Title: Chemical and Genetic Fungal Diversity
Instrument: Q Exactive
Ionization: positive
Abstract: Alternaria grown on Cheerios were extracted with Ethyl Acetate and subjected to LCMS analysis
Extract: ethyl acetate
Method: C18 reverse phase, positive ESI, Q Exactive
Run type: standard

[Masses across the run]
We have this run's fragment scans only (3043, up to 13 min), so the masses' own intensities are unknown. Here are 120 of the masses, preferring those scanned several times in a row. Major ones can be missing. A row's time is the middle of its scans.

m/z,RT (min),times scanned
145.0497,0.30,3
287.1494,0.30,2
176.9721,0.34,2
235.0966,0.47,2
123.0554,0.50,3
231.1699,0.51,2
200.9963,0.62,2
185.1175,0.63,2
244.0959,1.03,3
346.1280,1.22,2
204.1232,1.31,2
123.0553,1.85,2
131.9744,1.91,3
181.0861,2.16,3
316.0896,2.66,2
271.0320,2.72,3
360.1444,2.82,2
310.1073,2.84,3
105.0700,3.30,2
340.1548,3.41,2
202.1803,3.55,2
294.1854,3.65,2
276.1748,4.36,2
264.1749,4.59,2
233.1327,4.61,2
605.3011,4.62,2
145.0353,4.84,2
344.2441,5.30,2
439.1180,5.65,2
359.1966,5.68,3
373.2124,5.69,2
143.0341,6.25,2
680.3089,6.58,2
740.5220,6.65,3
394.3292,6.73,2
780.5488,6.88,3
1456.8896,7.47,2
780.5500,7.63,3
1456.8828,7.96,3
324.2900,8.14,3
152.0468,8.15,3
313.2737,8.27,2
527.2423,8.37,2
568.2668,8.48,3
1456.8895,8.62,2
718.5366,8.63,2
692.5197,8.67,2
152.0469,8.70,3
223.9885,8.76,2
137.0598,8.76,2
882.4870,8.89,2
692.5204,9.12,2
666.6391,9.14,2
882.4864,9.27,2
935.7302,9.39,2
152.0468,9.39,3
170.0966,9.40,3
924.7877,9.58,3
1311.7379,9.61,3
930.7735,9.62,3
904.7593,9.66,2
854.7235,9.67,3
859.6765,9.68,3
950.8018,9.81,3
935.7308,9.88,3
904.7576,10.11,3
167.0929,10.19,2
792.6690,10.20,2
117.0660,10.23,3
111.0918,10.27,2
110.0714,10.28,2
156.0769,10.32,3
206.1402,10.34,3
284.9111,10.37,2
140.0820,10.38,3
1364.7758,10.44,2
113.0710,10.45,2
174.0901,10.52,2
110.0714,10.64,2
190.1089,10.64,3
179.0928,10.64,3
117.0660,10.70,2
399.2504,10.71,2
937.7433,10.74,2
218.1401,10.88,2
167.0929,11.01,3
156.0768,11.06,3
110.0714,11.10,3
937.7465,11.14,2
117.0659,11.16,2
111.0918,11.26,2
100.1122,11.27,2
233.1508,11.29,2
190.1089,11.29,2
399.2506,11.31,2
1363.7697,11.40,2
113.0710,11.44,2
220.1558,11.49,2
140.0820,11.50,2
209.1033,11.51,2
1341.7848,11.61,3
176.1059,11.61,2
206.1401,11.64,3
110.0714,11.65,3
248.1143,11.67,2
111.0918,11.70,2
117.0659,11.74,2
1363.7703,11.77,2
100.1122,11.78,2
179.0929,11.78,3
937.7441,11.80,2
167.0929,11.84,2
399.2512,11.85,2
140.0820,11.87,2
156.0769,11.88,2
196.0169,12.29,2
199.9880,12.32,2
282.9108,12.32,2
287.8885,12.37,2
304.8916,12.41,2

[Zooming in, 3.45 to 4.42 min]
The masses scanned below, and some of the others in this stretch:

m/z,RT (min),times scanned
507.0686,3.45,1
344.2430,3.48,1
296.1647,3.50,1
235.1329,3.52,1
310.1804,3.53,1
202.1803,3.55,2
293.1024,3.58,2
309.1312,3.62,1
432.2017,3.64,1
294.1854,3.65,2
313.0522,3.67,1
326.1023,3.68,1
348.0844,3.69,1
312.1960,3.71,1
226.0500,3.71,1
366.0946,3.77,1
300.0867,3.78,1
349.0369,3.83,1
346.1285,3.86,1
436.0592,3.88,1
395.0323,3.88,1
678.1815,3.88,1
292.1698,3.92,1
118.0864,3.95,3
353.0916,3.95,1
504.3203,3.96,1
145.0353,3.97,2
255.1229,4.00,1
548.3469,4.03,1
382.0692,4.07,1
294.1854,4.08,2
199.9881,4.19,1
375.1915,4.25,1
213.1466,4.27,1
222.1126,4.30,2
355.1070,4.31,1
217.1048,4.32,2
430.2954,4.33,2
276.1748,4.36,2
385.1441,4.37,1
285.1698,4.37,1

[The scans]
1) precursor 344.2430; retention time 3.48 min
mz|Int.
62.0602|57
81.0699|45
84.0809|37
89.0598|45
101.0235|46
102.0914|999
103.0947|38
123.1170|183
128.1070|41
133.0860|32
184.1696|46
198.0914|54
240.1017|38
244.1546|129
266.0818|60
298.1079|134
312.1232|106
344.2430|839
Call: Likely formula C18H33NO5 ([M+H]+, ion C18H34NO5+). Likely class: Fatty Acyls.
Fragment ions: 62.0602 C2H8NO+; 81.0699 C6H9+; 101.0235 C4H5O3+; 102.0914 C5H12NO+; 123.1170 C9H15+; 128.1070 C7H14NO+; 184.1696 C11H22NO+; 244.1546 C12H22NO4+; 344.2430 precursor
Structure candidates for C18H33NO5 [M+H]+, most likely first: CCCOC(=O)CCC(=O)OC1CC(C)(C)N(CCO)C(C)(C)C1 (in silico) 7%; CC(C)OC(=O)CCC(=O)OC1CC(C)(C)N(CCO)C(C)(C)C1 (in silico) 4%; other 89%

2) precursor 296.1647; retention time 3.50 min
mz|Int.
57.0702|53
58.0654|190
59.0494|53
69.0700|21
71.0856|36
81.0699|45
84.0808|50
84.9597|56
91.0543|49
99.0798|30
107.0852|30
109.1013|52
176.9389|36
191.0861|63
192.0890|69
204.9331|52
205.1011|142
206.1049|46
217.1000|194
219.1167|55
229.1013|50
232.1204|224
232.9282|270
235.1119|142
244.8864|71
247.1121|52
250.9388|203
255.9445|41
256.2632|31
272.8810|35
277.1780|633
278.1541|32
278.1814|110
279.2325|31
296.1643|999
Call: Losses from the precursor: C3H9NO2 to 205.1011. By mass alone: 109.1013 C8H13+, 91.0543 C7H7+, 84.0808 C5H10N+, 81.0699 C6H9+, 71.0856 C5H11+, 59.0494 C3H7O+, 58.0654 C3H8N+, 57.0702 C4H9+.

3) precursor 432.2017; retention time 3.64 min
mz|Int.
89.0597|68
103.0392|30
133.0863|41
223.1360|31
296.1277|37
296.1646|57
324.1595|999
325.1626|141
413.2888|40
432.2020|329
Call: The ion is C23H30NO7+. This scan alone may not settle the call.
Fragment ions: 89.0597 C4H9O2+; 133.0863 C6H13O3+; 296.1646 C19H22NO2+; 324.1595 C20H22NO3+; 432.2020 precursor

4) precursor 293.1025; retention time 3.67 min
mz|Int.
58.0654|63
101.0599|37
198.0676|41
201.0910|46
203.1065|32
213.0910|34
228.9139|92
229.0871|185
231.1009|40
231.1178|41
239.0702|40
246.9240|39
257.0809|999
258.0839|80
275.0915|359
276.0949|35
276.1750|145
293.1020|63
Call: [M+H]+ of C15H16O6. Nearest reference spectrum Altenuene, COc1cc(O)c2c(c1)C1=CC(O)C(O)CC1(C)OC2=O; the fit is partial, so an isomer is as likely.
Fragment ions: 203.1065 C13H15O2+ (C2H2O4 lost); 213.0910 C14H13O2+ (CH4O4 lost); 231.1009 C14H15O3+ (CH2O3 lost); 239.0702 C15H11O3+ (3 H2O lost); 257.0809 C15H13O4+ (2 H2O lost); 275.0915 C15H15O5+ (H2O lost); 293.1020 precursor

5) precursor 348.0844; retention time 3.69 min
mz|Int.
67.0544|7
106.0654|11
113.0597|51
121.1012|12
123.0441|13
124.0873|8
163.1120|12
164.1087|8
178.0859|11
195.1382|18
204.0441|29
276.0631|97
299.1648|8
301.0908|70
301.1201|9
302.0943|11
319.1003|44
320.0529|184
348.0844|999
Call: Likely formula C18H15NO5 ([M+Na]+, ion C18H15NNaO5+). This ion alone may not settle the call.
Fragment ions: 106.0654 C7H8N+; 113.0597 C6H9O2+; 123.0441 C7H7O2+; 178.0859 C10H12NO2+; 276.0631 C15H11NNaO3+ (C3H4O2 lost); 320.0529 C16H11NNaO5+ (C2H4 lost); 348.0844 precursor

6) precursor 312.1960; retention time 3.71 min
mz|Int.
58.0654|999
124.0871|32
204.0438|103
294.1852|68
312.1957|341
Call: Likely formula C20H25NO2 ([M+H]+, ion C20H26NO2+).
Fragment ions: 58.0654 C3H8N+; 294.1852 C20H24NO+ (H2O lost); 312.1957 precursor

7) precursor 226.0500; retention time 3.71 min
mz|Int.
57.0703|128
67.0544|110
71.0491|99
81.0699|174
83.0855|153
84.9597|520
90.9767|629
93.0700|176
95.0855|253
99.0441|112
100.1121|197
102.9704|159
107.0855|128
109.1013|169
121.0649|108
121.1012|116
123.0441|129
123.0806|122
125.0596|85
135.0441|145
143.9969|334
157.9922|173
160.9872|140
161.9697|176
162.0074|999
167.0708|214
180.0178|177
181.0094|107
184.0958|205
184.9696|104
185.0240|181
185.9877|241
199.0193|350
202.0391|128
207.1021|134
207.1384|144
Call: By mass alone: 71.0491 C4H7O+, 57.0703 C4H9+.

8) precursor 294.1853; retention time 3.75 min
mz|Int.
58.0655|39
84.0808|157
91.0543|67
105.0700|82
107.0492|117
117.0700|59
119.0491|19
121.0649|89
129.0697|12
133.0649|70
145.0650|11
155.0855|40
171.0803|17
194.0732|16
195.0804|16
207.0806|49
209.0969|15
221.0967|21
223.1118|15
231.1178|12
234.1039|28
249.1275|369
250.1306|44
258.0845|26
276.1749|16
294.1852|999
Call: Likely formula C20H23NO ([M+H]+, ion C20H24NO+).
Fragment ions: 58.0655 C3H8N+; 84.0808 C5H10N+; 91.0543 C7H7+; 105.0700 C8H9+; 107.0492 C7H7O+; 117.0700 C9H9+; 119.0491 C8H7O+; 121.0649 C8H9O+; 133.0649 C9H9O+; 155.0855 C12H11+; 171.0803 C12H11O+; 195.0804 C14H11O+ (C6H13N lost); 207.0806 C15H11O+ (C5H13N lost); 209.0969 C15H13O+ (C5H11N lost); 221.0967 C16H13O+ (C4H11N lost); 249.1275 C18H17O+ (C2H7N lost); 276.1749 C20H22N+ (H2O lost); 294.1852 precursor

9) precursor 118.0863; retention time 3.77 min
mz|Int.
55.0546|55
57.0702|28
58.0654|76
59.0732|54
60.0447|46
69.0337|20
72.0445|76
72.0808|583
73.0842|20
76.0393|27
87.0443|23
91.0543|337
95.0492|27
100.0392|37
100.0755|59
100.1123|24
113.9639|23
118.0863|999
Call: The ion is C5H12NO2+.
Fragment ions: 55.0546 C4H7+ (CH5NO2 lost); 57.0702 C4H9+ (CH3NO2 lost); 58.0654 C3H8N+ (C2H4O2 lost); 60.0447 C2H6NO+ (C3H6O lost); 72.0445 C3H6NO+ (C2H6O lost); 72.0808 C4H10N+ (CH2O2 lost); 76.0393 C2H6NO2+ (C3H6 lost); 100.0755 C5H10NO+ (H2O lost); 118.0863 precursor

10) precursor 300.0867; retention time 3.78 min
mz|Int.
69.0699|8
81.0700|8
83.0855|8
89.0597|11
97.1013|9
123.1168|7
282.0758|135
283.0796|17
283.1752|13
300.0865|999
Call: Tentative composition C16H14NO5+.
Fragment ions: 81.0700 C6H9+; 282.0758 C16H12NO4+ (H2O lost); 300.0865 precursor

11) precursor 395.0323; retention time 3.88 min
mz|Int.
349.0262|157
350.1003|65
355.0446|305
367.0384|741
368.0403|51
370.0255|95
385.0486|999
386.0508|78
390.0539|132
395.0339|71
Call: Losses from the precursor: CO to 367.0384, CH2O2 to 349.0262.

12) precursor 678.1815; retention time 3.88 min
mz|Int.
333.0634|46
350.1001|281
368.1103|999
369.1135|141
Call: Candidate ion formulas, none certain: C32H33NNaO14+, score 0.11.

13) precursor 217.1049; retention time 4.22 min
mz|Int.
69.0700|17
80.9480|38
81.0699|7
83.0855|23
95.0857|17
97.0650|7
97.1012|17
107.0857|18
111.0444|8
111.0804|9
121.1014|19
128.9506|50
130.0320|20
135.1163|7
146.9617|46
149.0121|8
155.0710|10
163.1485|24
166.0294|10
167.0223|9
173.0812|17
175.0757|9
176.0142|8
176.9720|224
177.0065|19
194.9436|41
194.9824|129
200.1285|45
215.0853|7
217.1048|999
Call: By mass alone: 173.0812 C8H13O4+, 107.0857 C8H11+.

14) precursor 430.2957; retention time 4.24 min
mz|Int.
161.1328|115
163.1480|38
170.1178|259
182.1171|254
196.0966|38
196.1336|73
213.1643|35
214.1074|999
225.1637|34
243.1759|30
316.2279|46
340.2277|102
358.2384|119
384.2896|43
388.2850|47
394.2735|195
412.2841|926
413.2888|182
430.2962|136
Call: [M+H]+ of C26H39NO4; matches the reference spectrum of CCC(C)c1c(O)c(C(=O)C2C3C(C)CC(C)CC3C=CC2C2(C)OC2C)c(O)n1C. Isomers are not excluded.
Fragment ions: 161.1328 C12H17+; 163.1480 C12H19+; 170.1178 C9H16NO2+ (*c1c(O)c(C(C)CC)n(C)c1O); 182.1171 C10H16NO2+; 196.0966 C10H14NO3+ (*C(=O)c1c(O)c(C(C)CC)n(C)c1O); 196.1336 C11H18NO2+; 213.1643 C16H21+; 214.1074 C10H16NO4+; 225.1637 C17H21+; 316.2279 C20H30NO2+; 340.2277 C22H30NO2+ (C4H10O2 lost); 358.2384 C22H32NO3+ (*C1C=CC2CC(C)CC(C)C2C1C(=O)c1c(O)c(C(C)CC)n(C)c1O); 384.2896 C25H38NO2+ (CH2O2 lost); 388.2850 C24H38NO3+ (C2H2O lost); 394.2735 C26H36NO2+ (2 H2O lost); 412.2841 C26H38NO3+ (H2O lost); 430.2962 precursor

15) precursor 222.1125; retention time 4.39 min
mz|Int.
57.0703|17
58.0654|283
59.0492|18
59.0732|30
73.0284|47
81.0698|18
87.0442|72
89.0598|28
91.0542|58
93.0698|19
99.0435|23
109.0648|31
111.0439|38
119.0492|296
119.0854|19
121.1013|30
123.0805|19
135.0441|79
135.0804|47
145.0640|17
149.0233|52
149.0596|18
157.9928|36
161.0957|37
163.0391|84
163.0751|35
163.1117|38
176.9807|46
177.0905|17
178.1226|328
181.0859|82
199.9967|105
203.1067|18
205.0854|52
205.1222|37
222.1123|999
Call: The ion is C12H16NO3+.
Fragment ions: 57.0703 C4H9+; 58.0654 C3H8N+; 59.0492 C3H7O+; 73.0284 C3H5O2+; 81.0698 C6H9+; 87.0442 C4H7O2+; 91.0542 C7H7+; 93.0698 C7H9+; 99.0435 C5H7O2+; 109.0648 C7H9O+; 111.0439 C6H7O2+; 119.0492 C8H7O+; 119.0854 C9H11+; 121.1013 C9H13+; 123.0805 C8H11O+ (C4H5NO2 lost); 135.0441 C8H7O2+ (C4H9NO lost); 135.0804 C9H11O+ (C3H5NO2 lost); 145.0640 C10H9O+ (C2H7NO2 lost); 149.0233 C8H5O3+ (C4H11N lost); 149.0596 C9H9O2+ (C3H7NO lost); 161.0957 C11H13O+ (CH3NO2 lost); 163.0391 C9H7O3+ (C3H9N lost); 163.0751 C10H11O2+ (C2H5NO lost); 163.1117 C11H15O+ (CHNO2 lost); 177.0905 C11H13O2+ (CH3NO lost); 178.1226 C11H16NO+ (CO2 lost); 181.0859 C10H13O3+ (C2H3N lost); 205.0854 C12H13O3+ (NH3 lost); 222.1123 precursor

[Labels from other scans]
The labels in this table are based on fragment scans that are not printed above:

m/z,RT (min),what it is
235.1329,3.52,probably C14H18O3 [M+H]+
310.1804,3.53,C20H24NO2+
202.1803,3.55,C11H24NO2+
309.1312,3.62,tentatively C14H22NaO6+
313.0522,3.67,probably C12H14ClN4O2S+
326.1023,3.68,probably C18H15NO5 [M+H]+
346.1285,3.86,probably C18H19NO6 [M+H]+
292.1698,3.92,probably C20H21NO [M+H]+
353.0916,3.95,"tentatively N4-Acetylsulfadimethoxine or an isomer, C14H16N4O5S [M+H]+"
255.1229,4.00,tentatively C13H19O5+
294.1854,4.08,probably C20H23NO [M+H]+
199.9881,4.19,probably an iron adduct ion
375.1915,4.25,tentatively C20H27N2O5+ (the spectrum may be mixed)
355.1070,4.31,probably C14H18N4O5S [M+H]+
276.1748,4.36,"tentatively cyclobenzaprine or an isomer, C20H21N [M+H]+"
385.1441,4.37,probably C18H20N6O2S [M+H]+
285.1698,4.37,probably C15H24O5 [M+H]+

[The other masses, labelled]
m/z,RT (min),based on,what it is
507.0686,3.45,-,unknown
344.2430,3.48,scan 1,probably C18H33NO5 [M+H]+
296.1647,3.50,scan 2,unknown
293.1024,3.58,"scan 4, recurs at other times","tentatively Altenuene or an isomer, C15H16O6 [M+H]+ (perhaps background, or a peak's tail)"
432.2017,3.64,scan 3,probably C23H30NO7+
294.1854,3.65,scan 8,probably C20H23NO [M+H]+
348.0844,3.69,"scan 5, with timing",probably [M+Na]+ of the molecule that gives 326.1023 (C18H15NO5)
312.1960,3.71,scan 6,probably C20H25NO2 [M+H]+
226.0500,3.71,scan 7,unknown
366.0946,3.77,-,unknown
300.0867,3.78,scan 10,tentatively C16H14NO5+
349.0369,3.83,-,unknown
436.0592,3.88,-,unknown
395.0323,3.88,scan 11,unknown
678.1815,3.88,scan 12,unknown
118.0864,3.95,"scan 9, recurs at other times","C5H12NO2+ (perhaps background, or a peak's tail)"
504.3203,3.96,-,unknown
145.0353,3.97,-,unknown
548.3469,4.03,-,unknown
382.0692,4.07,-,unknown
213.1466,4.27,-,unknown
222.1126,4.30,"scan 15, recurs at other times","C12H16NO3+ (perhaps background, or a peak's tail)"
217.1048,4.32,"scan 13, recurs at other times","unknown (perhaps background, or a peak's tail)"
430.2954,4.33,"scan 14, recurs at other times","putatively CCC(C)c1c(O)c(C(=O)C2C3C(C)CC(C)CC3C=CC2C2(C)OC2C)c(O)n1C, C26H39NO4 [M+H]+ (perhaps background, or a peak's tail)"

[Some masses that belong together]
- At 3.68 min, 2 masses probably come from one molecule, C18H15NO5: 326.1023 [M+H]+ and 348.0844 [M+Na]+.